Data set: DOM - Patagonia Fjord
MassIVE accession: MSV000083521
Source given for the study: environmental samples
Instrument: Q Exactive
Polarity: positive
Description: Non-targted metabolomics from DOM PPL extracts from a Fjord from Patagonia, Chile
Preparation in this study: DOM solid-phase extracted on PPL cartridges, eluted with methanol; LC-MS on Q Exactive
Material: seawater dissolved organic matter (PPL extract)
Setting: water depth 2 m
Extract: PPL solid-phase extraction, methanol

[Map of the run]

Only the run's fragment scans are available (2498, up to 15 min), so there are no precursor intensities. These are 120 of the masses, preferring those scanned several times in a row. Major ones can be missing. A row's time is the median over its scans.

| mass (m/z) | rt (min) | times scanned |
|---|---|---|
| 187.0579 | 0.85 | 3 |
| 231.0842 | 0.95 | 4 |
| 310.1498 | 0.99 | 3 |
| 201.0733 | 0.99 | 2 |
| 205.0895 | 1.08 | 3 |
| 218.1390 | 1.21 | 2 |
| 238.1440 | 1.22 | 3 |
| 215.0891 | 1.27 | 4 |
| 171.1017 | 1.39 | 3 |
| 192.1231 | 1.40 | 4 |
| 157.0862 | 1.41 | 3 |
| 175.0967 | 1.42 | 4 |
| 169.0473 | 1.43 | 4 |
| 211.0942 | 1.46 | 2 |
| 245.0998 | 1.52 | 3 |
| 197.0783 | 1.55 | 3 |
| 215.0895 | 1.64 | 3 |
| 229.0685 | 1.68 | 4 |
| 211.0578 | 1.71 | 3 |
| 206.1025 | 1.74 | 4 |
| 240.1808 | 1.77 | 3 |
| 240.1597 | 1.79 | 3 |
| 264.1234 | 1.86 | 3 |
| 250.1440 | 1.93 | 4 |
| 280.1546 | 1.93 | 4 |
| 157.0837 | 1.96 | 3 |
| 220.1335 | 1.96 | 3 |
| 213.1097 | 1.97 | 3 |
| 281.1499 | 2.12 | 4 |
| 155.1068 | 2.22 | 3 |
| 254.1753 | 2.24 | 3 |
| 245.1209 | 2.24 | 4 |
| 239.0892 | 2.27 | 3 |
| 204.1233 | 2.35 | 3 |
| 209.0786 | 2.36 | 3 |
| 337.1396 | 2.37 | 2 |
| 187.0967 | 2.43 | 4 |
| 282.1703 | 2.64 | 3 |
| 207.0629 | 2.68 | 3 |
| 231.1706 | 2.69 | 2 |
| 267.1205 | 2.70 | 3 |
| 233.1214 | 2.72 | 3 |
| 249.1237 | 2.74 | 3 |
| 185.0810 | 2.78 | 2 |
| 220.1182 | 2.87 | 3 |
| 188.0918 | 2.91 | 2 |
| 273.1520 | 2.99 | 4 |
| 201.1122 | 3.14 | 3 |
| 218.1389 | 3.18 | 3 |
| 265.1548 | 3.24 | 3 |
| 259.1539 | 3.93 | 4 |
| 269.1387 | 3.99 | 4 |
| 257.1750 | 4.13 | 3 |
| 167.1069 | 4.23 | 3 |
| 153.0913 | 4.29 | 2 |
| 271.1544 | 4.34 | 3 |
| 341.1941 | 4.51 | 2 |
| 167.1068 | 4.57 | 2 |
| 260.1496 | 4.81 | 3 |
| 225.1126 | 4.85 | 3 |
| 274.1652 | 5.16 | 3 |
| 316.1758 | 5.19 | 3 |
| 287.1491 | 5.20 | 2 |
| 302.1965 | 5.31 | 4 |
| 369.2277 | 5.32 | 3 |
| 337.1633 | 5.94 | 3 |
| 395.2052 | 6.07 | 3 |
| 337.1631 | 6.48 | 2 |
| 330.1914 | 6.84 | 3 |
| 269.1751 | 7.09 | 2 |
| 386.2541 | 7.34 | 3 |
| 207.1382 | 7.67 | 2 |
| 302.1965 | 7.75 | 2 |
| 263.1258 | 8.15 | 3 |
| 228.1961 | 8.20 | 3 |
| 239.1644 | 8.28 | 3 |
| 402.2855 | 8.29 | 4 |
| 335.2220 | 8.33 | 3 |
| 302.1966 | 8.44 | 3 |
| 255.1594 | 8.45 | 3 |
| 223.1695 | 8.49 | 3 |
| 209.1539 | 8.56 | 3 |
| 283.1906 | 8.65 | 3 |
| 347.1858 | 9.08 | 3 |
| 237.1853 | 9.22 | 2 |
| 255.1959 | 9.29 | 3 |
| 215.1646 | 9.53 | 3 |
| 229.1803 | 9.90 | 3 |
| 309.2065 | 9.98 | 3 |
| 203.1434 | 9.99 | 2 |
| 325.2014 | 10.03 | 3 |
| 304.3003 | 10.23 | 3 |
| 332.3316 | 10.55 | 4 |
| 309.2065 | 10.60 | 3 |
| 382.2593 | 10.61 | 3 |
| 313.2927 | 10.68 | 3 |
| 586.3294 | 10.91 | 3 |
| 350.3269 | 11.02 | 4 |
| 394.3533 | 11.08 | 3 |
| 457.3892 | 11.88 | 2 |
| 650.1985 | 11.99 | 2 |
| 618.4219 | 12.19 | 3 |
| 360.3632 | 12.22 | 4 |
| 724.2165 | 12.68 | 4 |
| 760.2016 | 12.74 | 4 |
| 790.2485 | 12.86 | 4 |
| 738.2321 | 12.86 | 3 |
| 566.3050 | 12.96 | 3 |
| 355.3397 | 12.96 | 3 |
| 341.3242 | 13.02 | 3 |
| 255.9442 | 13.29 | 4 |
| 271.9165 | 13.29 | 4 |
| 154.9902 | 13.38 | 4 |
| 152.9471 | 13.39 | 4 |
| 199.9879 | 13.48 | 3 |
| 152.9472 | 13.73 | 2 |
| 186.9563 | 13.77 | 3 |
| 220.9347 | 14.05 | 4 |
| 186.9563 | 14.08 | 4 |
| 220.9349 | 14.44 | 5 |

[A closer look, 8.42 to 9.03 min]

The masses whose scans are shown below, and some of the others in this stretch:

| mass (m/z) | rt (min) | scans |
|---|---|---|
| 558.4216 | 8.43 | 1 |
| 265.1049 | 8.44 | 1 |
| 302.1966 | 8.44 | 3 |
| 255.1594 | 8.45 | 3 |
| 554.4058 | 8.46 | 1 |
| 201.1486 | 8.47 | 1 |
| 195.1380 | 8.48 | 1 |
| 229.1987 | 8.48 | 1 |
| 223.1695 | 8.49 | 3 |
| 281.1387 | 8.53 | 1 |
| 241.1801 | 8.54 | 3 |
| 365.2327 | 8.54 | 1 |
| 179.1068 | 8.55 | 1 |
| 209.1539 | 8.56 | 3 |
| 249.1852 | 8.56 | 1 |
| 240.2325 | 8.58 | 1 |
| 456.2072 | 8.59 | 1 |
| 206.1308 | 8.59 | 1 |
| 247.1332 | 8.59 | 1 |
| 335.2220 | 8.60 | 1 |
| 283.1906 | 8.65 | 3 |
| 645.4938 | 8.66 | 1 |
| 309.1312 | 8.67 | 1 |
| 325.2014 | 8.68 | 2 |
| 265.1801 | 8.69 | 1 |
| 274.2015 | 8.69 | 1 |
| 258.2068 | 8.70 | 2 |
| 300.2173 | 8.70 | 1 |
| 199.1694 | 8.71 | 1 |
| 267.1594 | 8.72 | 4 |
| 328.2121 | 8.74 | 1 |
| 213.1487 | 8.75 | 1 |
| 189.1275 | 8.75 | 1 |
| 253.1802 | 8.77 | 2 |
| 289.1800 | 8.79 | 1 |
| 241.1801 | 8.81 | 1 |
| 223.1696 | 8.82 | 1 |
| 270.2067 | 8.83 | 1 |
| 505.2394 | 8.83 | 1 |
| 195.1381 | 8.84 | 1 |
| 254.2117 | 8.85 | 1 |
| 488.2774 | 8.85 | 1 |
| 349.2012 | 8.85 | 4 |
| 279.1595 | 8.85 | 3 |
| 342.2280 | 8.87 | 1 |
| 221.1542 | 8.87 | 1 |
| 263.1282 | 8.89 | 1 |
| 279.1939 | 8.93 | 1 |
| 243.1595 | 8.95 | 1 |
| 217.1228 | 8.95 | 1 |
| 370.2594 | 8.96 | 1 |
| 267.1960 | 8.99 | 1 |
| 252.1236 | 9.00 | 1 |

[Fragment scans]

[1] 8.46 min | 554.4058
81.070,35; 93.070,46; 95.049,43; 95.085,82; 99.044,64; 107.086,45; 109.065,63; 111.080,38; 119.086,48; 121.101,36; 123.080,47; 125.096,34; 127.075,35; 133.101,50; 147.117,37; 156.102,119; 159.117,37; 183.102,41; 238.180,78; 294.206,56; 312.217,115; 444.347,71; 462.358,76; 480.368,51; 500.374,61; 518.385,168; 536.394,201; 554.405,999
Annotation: Likely formula C31H55NO7 ([M+H]+, ion C31H56NO7+). Estimated probability 0.84.

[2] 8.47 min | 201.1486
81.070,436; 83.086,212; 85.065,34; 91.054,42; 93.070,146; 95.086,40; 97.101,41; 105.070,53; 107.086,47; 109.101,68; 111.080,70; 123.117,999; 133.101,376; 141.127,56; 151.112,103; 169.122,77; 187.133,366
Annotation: Likely formula C11H20O3 ([M+H]+, ion C11H21O3+). Estimated probability 0.93.

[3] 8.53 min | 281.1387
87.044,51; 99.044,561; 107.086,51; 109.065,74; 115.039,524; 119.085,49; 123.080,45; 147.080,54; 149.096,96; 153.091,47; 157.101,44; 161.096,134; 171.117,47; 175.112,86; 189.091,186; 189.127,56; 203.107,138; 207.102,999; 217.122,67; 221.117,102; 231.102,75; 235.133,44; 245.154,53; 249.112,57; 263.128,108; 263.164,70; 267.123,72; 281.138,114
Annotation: Composition C15H21O5+; not identified further. Estimated probability 1.00.

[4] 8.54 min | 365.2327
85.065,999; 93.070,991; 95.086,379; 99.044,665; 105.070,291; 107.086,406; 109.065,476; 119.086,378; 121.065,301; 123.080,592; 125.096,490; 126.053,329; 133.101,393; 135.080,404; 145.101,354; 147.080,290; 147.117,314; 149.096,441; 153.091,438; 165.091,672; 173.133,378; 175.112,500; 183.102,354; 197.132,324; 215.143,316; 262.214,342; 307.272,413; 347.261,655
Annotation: Likely formula C21H32O5 ([M+H]+, ion C21H33O5+). Estimated probability 0.84.

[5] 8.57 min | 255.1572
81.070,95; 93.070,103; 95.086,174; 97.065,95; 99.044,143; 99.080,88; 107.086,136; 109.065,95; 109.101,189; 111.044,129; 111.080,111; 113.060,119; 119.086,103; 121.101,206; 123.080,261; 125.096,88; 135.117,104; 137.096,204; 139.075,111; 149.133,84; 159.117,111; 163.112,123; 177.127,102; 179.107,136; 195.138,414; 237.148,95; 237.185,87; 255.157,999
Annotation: Tentative formulas, best first: C12H24NaO4+ 0.27. Small ions: 137.096 C9H13O+, 109.101 C8H13+, 107.086 C8H11+, 99.044 C5H7O2+, 95.086 C7H11+.

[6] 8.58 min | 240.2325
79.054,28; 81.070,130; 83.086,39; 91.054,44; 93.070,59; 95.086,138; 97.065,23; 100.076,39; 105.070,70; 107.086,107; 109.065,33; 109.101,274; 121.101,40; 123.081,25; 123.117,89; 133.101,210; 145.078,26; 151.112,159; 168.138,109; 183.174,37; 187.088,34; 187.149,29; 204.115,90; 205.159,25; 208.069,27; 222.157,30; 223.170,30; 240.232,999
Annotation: Composition C15H30NO+; not identified further. Estimated probability 0.96.

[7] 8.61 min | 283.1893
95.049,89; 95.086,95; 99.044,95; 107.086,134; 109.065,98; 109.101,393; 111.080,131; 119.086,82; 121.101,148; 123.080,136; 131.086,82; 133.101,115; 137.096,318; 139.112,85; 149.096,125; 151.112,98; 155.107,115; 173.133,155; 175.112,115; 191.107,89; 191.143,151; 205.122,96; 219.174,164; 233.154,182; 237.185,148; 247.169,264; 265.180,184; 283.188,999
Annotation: Small ions: 155.107 C9H15O2+, 137.096 C9H13O+, 111.080 C7H11O+, 109.101 C8H13+, 107.086 C8H11+.

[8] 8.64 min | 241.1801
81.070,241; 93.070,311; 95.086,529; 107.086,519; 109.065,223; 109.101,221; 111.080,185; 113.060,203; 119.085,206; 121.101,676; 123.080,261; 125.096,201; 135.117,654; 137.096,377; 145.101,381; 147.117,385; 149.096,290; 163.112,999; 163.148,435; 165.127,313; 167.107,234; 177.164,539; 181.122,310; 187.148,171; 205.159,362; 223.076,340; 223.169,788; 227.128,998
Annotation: Composition C14H25O3+; not identified further. Estimated probability 1.00.

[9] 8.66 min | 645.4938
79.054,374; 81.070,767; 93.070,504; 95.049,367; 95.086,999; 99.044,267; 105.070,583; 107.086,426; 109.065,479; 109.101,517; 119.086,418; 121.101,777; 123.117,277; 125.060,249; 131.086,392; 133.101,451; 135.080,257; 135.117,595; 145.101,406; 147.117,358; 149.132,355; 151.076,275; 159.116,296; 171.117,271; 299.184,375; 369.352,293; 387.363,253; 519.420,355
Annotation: Tentative formulas, best first: C36H69O9+ 0.73. The first would be C36H68O9 as [M+H]+. Small ions: 135.117 C10H15+, 109.101 C8H13+, 105.070 C8H9+, 95.086 C7H11+, 81.070 C6H9+.

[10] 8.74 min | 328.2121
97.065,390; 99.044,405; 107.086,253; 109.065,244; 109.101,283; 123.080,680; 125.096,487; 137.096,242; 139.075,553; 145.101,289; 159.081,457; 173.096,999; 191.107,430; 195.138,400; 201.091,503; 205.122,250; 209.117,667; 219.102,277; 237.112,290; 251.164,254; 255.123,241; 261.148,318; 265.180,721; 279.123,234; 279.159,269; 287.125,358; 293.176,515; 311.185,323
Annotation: Tentative composition C17H30NO5+. Estimated probability 0.88.
Possible structures for C17H26O5 [M+NH4]+ (probability): Botrydial, CC(=O)OC1CC(C)C(C=O)C2(O)C1C(C)(C)CC2(C)C=O 11% | CC(=O)OC1CC2C(C)(C)CC(C)(C=O)C2(O)C(C=O)C1C 4% | CC(=O)OCC1(CO)CC(=CC=C(C(C)C)C(C)C)C(=O)O1 4% | other 81%

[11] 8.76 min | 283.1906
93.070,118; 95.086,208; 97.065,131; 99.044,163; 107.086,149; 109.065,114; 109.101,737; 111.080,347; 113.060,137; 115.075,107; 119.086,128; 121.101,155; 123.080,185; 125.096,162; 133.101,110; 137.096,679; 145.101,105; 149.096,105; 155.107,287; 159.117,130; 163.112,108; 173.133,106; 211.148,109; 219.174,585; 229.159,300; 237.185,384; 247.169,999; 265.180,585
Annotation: Composition C16H27O4+; not identified further. Estimated probability 1.00.

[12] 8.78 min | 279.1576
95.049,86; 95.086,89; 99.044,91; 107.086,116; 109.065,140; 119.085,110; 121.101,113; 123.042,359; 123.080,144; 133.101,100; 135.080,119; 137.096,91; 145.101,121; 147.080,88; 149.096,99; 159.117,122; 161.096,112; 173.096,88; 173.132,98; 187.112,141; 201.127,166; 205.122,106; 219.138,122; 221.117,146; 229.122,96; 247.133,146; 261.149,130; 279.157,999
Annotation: Small ions: 159.117 C12H15+, 145.101 C11H13+, 119.085 C9H11+, 109.065 C7H9O+, 107.086 C8H11+.

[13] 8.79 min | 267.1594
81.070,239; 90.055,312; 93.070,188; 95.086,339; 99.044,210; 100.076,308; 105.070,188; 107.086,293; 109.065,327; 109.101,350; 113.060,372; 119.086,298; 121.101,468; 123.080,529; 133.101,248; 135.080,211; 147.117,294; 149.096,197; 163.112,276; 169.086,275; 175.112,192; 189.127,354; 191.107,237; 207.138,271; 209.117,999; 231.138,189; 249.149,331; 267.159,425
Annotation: Composition C15H23O4+; not identified further. Estimated probability 1.00.
Possible structures (probability): CC1=COC2OC3(C)CCC4C(C)CCC1C24OO3 as [M+H]+ 9% | Dihydroartemisinin, CC1CCC2C(C)C(O)OC3OC4(C)CCC1C32OO4 as [M+H-H2O]+ 5% | other 86%

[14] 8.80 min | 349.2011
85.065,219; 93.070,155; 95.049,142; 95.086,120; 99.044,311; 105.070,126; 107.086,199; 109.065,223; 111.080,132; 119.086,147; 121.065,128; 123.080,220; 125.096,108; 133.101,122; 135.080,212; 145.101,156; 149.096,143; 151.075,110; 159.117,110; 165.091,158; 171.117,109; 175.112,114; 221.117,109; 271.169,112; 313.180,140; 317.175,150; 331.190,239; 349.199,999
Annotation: Composition C20H29O5+; not identified further. Estimated probability 0.99.

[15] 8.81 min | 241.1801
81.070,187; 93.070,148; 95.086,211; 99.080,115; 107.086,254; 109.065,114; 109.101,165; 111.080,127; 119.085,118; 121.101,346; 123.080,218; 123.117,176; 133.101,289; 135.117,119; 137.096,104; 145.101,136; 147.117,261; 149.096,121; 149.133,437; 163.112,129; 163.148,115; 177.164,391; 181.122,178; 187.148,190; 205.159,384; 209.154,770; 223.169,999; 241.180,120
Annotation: Level 3: related to FA 18:2;O, with -C4H8 (-56.0626 Da). Ion C14H25O3+, neutral C14H24O3. The link is tentative.

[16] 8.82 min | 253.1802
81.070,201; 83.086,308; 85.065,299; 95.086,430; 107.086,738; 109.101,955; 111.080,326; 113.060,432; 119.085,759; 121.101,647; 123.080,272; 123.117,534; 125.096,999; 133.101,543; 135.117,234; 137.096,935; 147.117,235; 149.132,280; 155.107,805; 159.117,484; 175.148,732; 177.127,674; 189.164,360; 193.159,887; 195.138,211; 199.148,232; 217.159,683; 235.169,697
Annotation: Composition C15H25O3+; not identified further. Estimated probability 1.00.

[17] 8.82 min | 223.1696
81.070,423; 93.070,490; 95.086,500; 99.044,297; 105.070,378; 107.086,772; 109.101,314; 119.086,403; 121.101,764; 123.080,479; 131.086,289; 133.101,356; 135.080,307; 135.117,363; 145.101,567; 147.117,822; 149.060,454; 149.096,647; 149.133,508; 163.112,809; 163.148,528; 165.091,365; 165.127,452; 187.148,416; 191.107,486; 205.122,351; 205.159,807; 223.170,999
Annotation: Composition C14H23O2+; not identified further. Estimated probability 1.00.

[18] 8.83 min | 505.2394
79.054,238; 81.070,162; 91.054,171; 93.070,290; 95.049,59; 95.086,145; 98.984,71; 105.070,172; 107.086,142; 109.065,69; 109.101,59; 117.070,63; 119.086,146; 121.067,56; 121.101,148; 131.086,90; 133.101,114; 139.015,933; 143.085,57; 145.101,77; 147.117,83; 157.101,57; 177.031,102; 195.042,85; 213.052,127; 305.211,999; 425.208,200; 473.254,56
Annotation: Small ions: 105.070 C8H9+, 93.070 C7H9+, 91.054 C7H7+, 81.070 C6H9+, 79.054 C6H7+.

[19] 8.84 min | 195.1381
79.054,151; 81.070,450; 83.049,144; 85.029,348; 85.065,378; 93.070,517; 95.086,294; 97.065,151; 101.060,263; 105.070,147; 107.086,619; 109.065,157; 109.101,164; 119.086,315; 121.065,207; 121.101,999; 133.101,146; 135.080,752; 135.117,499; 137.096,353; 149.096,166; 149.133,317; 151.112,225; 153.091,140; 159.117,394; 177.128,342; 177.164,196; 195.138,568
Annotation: Composition C12H19O2+; not identified further. Estimated probability 1.00.

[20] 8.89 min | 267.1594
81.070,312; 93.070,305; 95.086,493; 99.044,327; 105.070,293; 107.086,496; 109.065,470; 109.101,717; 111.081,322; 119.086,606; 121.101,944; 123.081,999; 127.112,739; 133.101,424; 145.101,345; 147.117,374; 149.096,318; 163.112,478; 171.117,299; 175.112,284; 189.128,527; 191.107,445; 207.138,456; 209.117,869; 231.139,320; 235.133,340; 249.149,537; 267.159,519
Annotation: Composition C15H23O4+; not identified further. Estimated probability 1.00.
Possible structures (probability): CC1=COC2OC3(C)CCC4C(C)CCC1C24OO3 as [M+H]+ 9% | Dihydroartemisinin, CC1CCC2C(C)C(O)OC3OC4(C)CCC1C32OO4 as [M+H-H2O]+ 5% | other 86%

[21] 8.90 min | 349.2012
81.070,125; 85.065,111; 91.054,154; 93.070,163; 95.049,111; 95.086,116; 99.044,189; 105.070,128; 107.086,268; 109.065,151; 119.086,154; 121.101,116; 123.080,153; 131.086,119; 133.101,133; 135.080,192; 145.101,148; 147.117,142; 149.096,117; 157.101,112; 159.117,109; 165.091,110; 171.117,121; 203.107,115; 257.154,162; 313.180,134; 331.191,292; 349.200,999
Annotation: Composition C20H29O5+; not identified further. Estimated probability 0.99.

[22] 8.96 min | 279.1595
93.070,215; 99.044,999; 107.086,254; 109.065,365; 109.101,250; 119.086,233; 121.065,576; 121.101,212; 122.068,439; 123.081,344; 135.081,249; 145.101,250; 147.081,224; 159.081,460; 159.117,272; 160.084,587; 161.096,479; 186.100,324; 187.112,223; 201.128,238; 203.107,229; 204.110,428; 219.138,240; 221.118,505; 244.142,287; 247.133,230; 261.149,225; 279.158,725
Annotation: Likely formula C16H22O4 ([M+H]+, ion C16H23O4+). Estimated probability 0.92.
Possible structures for C16H22O4 [M+H]+ (probability): COC12CC(C)=CCCC(C)C(=O)CC1=C(C)C(=O)O2 15% | COC(=O)C=C(C)C=CC12OC1(C)CC(=O)CC2(C)C 11% | other 74%

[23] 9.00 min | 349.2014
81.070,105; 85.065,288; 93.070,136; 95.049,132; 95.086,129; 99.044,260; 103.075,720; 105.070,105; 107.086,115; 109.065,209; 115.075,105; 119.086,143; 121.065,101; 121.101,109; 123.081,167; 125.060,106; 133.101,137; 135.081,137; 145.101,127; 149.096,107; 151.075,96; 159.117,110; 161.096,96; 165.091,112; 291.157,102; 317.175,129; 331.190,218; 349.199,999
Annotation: Composition C20H29O5+; not identified further. Estimated probability 0.99.

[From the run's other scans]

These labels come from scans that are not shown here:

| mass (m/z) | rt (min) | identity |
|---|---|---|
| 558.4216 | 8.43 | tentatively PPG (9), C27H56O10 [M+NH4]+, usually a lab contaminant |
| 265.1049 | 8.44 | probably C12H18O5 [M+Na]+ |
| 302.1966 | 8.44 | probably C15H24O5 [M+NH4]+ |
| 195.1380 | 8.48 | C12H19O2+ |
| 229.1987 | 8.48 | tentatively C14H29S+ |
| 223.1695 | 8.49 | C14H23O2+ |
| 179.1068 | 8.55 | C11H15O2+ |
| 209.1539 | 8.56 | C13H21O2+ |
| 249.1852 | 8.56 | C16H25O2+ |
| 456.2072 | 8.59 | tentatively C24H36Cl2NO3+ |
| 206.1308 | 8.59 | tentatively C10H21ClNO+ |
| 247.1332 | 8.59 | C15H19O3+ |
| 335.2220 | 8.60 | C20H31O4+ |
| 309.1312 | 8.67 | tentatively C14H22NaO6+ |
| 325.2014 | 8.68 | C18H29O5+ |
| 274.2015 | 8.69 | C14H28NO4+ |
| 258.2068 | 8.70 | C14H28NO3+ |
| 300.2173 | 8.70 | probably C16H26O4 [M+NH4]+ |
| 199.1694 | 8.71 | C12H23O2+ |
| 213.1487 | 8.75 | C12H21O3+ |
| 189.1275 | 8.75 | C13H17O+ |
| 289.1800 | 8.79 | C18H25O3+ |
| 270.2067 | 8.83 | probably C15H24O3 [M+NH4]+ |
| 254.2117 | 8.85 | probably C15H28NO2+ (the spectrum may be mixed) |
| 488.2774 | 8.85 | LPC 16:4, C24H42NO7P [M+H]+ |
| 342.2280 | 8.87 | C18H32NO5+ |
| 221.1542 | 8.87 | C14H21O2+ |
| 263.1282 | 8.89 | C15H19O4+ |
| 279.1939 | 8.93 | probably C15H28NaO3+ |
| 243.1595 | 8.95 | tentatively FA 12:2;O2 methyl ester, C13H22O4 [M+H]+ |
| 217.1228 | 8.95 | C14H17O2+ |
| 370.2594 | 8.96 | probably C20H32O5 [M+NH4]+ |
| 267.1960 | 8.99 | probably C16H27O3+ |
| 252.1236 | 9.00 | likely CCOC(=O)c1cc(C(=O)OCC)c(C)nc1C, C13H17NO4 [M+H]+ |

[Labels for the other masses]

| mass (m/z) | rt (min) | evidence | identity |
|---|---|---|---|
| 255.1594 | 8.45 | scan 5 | not assigned |
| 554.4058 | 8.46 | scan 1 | probably C31H55NO7 [M+H]+ |
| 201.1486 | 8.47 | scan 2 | probably C11H20O3 [M+H]+ |
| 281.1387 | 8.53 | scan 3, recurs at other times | C15H21O5+ (perhaps background, or a peak's tail) |
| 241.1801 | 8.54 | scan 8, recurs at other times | C14H25O3+ (perhaps background, or a peak's tail) |
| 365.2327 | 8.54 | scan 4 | probably C21H32O5 [M+H]+ |
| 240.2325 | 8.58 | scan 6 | C15H30NO+ |
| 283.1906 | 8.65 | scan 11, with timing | probably [M+H]+ of the molecule that gives 300.2173 (C16H26O4) |
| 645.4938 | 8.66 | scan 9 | not assigned |
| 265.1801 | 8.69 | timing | probably [M+H-H2O]+ of the molecule that gives 300.2173 (C16H26O4) |
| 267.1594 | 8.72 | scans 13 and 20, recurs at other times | C15H23O4+ (perhaps background, or a peak's tail) |
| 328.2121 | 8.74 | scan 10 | tentatively C17H30NO5+ |
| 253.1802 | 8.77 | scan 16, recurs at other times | C15H25O3+ (perhaps background, or a peak's tail) |
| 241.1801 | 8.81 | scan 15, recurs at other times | C14H25O3+ (perhaps background, or a peak's tail) |
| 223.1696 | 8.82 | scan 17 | C14H23O2+ |
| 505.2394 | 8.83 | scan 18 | not assigned |
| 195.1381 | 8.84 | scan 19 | C12H19O2+ |
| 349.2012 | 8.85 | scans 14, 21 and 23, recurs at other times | C20H29O5+ (perhaps background, or a peak's tail) |
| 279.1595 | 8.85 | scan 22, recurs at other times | probably C16H22O4 [M+H]+ (perhaps background, or a peak's tail) |

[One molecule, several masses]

- At 8.70 min, 3 masses probably come from one molecule, C16H26O4: 300.2173 [M+NH4]+, 283.1906 [M+H]+ and 265.1801 [M+H-H2O]+.